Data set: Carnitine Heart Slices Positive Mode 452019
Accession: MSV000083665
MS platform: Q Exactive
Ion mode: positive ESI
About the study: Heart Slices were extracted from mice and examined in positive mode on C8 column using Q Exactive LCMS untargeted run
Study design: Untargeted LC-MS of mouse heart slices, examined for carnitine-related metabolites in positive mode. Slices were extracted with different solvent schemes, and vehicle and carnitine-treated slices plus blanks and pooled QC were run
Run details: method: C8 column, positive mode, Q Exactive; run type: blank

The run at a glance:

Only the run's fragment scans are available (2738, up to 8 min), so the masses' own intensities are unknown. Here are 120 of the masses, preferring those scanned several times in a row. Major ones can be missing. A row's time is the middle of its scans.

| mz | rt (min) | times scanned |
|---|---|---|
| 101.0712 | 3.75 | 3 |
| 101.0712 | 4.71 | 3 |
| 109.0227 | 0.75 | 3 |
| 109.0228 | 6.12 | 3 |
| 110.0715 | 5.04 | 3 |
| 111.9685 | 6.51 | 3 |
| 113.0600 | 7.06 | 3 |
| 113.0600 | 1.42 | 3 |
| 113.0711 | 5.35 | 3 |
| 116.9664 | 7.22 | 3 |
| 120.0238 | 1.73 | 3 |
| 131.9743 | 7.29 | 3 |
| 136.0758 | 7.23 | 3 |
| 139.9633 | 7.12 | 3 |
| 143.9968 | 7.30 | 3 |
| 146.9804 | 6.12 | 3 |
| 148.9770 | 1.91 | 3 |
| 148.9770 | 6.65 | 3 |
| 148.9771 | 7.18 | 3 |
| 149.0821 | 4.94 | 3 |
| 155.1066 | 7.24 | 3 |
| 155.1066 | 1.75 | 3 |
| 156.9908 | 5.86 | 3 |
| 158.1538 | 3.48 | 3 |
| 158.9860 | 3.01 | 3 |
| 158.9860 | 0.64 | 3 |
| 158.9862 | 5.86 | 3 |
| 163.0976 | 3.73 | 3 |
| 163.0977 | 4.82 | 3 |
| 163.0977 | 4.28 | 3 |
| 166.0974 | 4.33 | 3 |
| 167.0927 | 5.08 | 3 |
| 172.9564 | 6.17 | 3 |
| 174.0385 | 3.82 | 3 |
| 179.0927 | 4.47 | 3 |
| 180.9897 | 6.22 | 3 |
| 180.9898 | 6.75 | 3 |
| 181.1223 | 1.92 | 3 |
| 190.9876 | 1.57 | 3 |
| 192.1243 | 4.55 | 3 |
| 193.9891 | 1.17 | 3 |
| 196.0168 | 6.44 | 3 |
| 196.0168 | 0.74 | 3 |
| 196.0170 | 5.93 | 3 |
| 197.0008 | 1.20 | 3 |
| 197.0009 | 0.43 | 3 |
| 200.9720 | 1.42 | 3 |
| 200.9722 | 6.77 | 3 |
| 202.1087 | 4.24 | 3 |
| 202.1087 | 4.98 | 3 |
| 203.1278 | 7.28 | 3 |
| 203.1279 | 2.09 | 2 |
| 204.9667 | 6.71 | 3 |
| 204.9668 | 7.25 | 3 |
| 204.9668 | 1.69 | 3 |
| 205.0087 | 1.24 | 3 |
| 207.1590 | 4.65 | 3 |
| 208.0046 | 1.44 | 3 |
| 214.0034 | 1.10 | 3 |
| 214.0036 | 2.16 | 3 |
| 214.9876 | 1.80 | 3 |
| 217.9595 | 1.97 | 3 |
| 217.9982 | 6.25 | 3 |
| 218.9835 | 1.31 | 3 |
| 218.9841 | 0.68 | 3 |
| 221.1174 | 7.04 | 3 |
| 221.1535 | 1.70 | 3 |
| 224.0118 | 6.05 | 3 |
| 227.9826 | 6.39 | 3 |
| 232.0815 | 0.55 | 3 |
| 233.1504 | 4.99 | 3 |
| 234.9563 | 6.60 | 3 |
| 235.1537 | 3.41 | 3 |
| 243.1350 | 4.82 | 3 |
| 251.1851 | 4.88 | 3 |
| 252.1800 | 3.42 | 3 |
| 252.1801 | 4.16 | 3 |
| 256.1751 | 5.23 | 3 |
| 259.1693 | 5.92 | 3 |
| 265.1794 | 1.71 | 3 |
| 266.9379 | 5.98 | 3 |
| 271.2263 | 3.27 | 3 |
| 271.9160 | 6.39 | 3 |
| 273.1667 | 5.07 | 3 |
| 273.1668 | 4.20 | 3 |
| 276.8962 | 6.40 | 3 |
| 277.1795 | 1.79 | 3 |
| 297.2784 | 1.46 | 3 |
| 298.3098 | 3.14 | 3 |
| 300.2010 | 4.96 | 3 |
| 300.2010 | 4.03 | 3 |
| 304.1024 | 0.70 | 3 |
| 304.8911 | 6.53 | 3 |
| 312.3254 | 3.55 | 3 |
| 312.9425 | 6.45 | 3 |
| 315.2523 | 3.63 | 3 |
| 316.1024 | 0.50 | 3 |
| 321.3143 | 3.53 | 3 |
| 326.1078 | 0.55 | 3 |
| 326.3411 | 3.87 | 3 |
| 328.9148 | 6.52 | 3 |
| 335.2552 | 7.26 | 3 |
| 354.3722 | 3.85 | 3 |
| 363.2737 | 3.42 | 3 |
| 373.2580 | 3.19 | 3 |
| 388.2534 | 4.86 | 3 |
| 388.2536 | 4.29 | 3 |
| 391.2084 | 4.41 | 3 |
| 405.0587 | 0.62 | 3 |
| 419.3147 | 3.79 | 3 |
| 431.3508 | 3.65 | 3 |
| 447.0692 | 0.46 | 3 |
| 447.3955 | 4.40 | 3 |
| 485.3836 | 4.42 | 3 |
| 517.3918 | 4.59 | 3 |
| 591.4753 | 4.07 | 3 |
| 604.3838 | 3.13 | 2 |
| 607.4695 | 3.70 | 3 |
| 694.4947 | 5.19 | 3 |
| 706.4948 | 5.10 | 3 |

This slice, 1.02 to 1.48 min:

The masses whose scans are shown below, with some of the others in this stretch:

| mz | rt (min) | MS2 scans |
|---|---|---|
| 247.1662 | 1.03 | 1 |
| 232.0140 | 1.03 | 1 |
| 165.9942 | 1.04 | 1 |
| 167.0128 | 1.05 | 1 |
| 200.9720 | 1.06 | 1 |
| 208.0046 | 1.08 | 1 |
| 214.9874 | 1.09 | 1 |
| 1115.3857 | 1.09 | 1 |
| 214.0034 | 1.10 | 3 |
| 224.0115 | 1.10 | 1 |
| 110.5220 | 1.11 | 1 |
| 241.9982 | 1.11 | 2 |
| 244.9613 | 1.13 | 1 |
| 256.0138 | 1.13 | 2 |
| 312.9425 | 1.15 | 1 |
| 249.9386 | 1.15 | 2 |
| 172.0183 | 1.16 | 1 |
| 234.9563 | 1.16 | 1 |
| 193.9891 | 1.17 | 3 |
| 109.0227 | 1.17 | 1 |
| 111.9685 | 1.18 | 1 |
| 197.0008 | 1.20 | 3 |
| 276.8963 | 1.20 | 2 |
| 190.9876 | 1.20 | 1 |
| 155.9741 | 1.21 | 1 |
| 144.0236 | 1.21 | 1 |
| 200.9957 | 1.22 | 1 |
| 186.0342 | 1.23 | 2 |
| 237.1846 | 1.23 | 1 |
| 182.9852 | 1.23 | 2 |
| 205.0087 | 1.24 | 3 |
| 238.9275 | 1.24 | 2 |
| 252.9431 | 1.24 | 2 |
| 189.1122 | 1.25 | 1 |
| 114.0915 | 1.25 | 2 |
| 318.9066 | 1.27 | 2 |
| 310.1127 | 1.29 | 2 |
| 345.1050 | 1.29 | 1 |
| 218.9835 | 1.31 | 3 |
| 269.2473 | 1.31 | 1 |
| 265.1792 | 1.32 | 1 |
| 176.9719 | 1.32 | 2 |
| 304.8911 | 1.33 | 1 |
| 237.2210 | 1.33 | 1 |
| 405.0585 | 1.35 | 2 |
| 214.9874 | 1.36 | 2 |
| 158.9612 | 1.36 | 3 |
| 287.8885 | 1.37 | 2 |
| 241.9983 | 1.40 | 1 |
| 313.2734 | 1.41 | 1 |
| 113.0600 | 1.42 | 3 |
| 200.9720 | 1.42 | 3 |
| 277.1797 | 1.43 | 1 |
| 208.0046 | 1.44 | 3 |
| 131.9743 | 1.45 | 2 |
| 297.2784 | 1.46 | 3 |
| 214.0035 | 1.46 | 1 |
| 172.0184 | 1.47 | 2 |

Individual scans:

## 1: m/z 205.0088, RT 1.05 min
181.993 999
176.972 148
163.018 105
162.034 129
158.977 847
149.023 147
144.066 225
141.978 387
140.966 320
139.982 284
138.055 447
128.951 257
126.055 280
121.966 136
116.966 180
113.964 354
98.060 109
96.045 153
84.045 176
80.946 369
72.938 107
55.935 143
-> Unassigned.

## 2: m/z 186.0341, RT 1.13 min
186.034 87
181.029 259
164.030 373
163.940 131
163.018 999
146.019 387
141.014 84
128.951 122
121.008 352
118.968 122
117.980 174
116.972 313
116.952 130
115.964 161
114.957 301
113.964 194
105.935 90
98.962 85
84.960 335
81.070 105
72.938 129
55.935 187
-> By mass alone: 81.070 C6H9+.

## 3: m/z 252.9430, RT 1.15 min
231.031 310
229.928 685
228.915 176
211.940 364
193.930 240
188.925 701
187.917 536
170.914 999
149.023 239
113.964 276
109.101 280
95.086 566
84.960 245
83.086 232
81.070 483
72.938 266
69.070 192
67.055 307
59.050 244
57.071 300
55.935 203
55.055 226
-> Reads as iron adduct ion (FeC5H8NO5Cl+).

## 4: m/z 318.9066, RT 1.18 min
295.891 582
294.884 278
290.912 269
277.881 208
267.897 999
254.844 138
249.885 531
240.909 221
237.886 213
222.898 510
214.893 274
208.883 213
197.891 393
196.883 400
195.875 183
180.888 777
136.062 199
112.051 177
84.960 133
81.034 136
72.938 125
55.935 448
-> Reads as inorganic or metal-containing ion.

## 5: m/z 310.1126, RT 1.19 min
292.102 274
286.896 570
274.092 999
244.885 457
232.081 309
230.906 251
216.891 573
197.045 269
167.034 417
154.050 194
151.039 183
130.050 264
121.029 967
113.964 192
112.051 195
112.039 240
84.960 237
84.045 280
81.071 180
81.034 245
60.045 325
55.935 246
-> Ion formula C11H20NO9+; adduct and structure open. Another ion of the same compound would help confirm this.
Assigned peaks:
- 60.045 C2H6NO+
- 81.034 C5H5O+
- 81.071 C6H9+
- 84.045 C4H6NO+
- 112.039 C5H6NO2+
- 121.029 C7H5O2+
- 130.050 C5H8NO3+
- 151.039 C8H7O3+
- 154.050 C7H8NO3+
- 167.034 C8H7O4+
- 197.045 C9H9O5+
- 232.081 C9H14NO6+ (loss of C2H6O3)
- 274.092 C11H16NO7+ (loss of 2 H2O)

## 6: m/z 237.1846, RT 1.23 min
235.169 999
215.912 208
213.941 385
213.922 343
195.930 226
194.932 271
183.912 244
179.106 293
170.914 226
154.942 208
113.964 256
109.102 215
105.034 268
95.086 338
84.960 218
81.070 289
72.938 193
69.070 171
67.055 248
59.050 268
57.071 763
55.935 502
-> Ion formula C15H25O2+; adduct and structure open.

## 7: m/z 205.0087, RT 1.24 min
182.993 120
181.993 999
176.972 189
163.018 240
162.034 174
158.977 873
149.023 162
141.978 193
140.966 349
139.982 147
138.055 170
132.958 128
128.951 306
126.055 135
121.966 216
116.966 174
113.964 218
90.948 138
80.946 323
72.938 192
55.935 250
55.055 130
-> Unknown.

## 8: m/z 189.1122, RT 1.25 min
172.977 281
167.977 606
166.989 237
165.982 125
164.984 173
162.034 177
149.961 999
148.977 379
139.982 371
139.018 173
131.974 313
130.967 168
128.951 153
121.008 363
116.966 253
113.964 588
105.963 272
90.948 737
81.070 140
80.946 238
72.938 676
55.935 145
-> Tentative composition C9H17O4+. This spectrum alone may not be enough to confirm it. Much of the strong signal is not assigned to this ion.

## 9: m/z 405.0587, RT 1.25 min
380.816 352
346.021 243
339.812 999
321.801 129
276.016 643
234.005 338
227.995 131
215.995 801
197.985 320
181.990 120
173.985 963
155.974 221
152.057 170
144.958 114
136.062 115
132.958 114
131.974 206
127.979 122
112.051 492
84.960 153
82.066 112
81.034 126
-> Mass differences fit C5H7NO3 to 276.016. By mass alone: 136.062 C5H6N5+, 112.051 C4H6N3O+, 82.066 C5H8N+, 81.034 C5H5O+.

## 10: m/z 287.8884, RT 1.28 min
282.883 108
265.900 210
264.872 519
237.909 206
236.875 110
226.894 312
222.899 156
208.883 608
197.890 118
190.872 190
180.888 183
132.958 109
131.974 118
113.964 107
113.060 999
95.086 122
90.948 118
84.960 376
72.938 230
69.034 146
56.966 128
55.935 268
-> Reads as inorganic or metal-containing ion.

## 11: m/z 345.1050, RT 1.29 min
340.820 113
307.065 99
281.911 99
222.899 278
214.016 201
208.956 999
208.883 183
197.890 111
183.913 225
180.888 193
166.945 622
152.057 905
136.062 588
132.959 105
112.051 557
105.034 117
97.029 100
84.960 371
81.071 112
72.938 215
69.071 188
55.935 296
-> By mass alone: 136.062 C5H6N5+, 112.051 C4H6N3O+, 97.029 C5H5O2+, 81.071 C6H9+, 69.071 C5H9+. Often a marker: 136.062 (protonated adenine); isomers are possible.

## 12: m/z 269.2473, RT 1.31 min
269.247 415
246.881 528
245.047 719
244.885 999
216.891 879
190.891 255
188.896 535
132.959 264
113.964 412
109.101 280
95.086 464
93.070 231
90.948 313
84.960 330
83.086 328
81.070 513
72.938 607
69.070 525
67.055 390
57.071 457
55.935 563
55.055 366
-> Ion formula C17H33O2+; adduct and structure open. Much of the strong signal is not assigned to this ion.

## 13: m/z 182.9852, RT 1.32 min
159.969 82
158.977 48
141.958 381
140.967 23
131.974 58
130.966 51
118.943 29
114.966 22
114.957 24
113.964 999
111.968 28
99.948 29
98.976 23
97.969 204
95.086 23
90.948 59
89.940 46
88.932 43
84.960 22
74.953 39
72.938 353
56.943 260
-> Reads as inorganic or metal-containing ion.

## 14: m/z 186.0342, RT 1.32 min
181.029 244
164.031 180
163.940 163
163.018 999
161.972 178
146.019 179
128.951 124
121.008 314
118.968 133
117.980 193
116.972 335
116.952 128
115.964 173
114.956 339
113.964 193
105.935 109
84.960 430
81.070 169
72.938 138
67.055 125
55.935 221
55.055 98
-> By mass alone: 67.055 C5H7+.

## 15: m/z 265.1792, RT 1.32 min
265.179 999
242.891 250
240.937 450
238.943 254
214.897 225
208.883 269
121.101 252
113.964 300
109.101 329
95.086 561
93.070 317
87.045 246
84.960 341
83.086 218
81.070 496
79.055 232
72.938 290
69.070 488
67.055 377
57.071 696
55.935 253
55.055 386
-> Tentative composition C16H25O3+.
Assigned peaks:
- 55.055 C4H7+
- 57.071 C4H9+
- 67.055 C5H7+
- 69.070 C5H9+
- 79.055 C6H7+
- 81.070 C6H9+
- 83.086 C6H11+
- 87.045 C4H7O2+
- 93.070 C7H9+
- 95.086 C7H11+
- 109.101 C8H13+
- 121.101 C9H13+
- 265.179 C16H25O3+ (precursor)

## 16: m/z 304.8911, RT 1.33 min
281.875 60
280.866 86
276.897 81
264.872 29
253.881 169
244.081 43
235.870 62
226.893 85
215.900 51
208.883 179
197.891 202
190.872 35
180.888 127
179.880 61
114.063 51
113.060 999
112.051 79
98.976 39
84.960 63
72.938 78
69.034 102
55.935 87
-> Reads as inorganic or metal-containing ion.

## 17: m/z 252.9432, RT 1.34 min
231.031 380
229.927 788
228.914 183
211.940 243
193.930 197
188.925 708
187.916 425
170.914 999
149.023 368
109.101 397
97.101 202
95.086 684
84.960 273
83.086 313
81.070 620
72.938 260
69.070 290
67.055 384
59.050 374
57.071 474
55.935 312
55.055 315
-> Reads as iron adduct ion (FeC5H8NO5Cl+).

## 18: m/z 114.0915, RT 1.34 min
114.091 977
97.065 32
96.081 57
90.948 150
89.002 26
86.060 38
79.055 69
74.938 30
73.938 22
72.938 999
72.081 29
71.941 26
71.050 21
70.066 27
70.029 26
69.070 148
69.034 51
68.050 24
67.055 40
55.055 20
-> Tentative composition C6H12NO+.

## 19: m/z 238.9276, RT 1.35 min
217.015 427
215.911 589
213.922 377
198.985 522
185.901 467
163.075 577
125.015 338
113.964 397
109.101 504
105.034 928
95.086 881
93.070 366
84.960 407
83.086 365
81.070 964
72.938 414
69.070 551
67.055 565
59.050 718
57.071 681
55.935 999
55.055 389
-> Reads as inorganic or metal-containing ion. A better scan would help confirm this.

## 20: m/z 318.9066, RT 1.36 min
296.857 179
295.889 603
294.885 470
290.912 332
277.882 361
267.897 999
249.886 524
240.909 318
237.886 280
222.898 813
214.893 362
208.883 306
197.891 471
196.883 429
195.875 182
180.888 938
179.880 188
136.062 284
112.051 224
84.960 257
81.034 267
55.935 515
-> Reads as inorganic or metal-containing ion.

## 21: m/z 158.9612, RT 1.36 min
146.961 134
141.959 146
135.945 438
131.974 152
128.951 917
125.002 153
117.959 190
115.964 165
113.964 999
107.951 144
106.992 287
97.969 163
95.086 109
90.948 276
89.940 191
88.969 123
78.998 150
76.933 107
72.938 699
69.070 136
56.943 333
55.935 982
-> Reads as inorganic or metal-containing ion.

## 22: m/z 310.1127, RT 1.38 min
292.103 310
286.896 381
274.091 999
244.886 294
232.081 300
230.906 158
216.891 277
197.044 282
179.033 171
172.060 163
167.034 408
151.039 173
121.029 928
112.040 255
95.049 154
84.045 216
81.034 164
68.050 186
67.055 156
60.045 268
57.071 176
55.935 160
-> Tentatively N-acetylneuraminate, CC(=O)NC1C(O)CC(O)(C(=O)O)OC1C(O)C(O)CO or a related isomer (C11H19NO9, [M+H]+). Class: Organooxygen compounds.
Assigned peaks:
- 57.071 C4H9+
- 60.045 C2H6NO+
- 67.055 C5H7+
- 68.050 C4H6N+
- 81.034 C5H5O+
- 84.045 C4H6NO+
- 95.049 C6H7O+
- 112.040 C5H6NO2+
- 121.029 C7H5O2+
- 151.039 C8H7O3+
- 167.034 C8H7O4+
- 172.060 C7H10NO4+
- 179.033 C9H7O4+
- 197.044 C9H9O5+
- 232.081 C9H14NO6+ (loss of C2H6O3)
- 274.091 C11H16NO7+ (loss of 2 H2O)
- 292.103 C11H18NO8+ (loss of H2O)
Possible structures for C11H19NO9 [M+H]+ (probability):
- N-acetylneuraminate, CC(=O)NC1C(O)CC(O)(C(=O)O)OC1C(O)C(O)CO (23%)
- Aceneuramic acid, CC(=O)NC(C(O)CC(=O)C(=O)O)C(O)C(O)C(O)CO (21%)
- CC(=O)NC1C(O)CC(O)(C(=O)O)OC(CO)C(O)C1O (6%)
- CC(=O)NC(C(O)C(O)CO)C1OC(O)(C(=O)O)CC1O (5%)
- CC(=O)NC1C(O)CC(O)(C(=O)O)OC(C(O)CO)C1O (5%)
- something else (40%)

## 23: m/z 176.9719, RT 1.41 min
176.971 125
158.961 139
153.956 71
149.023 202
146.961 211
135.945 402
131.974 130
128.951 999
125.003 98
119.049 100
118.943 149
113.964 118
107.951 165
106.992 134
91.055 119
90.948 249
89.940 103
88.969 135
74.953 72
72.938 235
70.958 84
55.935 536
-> Reads as inorganic or metal-containing ion.

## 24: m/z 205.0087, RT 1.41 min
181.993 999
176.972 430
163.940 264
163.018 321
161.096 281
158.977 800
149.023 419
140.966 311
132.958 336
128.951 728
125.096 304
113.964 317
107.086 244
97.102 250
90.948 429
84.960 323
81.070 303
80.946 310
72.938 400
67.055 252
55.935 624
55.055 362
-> Not annotated.

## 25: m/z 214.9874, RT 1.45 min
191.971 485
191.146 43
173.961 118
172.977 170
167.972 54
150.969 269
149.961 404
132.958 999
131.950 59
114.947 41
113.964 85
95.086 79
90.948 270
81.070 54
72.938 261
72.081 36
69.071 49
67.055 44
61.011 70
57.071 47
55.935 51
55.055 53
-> Reads as iron adduct ion (FeC6H9NO4+).

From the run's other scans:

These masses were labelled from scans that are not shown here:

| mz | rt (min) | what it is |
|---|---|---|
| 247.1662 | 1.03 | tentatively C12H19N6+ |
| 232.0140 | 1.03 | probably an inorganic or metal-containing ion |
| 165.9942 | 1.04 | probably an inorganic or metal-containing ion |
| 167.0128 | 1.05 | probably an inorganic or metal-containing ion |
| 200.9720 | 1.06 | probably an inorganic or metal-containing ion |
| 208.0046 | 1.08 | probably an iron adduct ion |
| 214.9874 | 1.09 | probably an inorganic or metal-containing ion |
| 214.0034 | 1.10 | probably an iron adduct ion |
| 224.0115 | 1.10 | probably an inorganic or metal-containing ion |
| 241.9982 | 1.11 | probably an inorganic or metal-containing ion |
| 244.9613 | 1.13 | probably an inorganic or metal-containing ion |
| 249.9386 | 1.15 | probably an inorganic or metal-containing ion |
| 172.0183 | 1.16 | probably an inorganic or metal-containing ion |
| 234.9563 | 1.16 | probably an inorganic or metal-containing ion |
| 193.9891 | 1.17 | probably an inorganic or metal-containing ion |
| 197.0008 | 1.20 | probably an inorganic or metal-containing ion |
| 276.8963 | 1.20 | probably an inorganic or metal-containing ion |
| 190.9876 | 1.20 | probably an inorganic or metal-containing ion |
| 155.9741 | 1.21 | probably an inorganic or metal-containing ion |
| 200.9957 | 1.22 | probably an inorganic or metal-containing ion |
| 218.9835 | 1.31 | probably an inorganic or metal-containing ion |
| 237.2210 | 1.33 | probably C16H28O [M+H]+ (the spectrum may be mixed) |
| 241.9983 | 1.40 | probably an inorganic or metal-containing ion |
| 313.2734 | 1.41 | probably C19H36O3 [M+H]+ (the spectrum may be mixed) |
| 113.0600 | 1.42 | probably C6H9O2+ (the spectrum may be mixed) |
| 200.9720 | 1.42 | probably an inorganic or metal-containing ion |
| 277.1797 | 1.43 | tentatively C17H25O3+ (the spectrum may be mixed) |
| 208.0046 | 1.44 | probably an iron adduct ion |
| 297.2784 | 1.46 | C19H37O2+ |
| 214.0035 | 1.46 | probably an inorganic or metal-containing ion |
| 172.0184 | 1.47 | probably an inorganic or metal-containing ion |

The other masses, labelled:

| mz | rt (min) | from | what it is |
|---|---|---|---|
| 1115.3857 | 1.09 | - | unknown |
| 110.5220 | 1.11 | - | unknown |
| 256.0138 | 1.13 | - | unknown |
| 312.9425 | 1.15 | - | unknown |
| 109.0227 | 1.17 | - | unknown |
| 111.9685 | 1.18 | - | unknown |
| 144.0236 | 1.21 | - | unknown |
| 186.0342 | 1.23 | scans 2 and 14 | unknown |
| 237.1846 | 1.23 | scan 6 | probably C15H25O2+ |
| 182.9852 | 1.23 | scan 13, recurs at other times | probably an inorganic or metal-containing ion (perhaps background, or a peak's tail) |
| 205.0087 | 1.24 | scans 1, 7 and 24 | unknown |
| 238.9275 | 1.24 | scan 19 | probably an inorganic or metal-containing ion |
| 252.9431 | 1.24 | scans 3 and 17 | probably an iron adduct ion |
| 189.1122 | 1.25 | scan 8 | tentatively C9H17O4+ (the spectrum may be mixed) |
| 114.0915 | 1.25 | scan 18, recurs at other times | tentatively C6H12NO+ (perhaps background, or a peak's tail) |
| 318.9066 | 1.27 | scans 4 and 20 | probably an inorganic or metal-containing ion |
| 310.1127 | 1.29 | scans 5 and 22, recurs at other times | tentatively N-acetylneuraminate or an isomer, C11H19NO9 [M+H]+ (perhaps background, or a peak's tail) |
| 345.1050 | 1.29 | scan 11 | unknown |
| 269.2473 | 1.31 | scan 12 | probably C17H33O2+ (the spectrum may be mixed) |
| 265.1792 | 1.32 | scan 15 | tentatively C16H25O3+ |
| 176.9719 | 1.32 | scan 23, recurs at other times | probably an inorganic or metal-containing ion (perhaps background, or a peak's tail) |
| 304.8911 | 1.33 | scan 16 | probably an inorganic or metal-containing ion |
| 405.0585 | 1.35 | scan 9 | unknown |
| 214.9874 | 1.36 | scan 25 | probably an iron adduct ion |
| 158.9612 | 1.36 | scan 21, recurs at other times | probably an inorganic or metal-containing ion (perhaps background, or a peak's tail) |
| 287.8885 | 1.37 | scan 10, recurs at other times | probably an inorganic or metal-containing ion (perhaps background, or a peak's tail) |
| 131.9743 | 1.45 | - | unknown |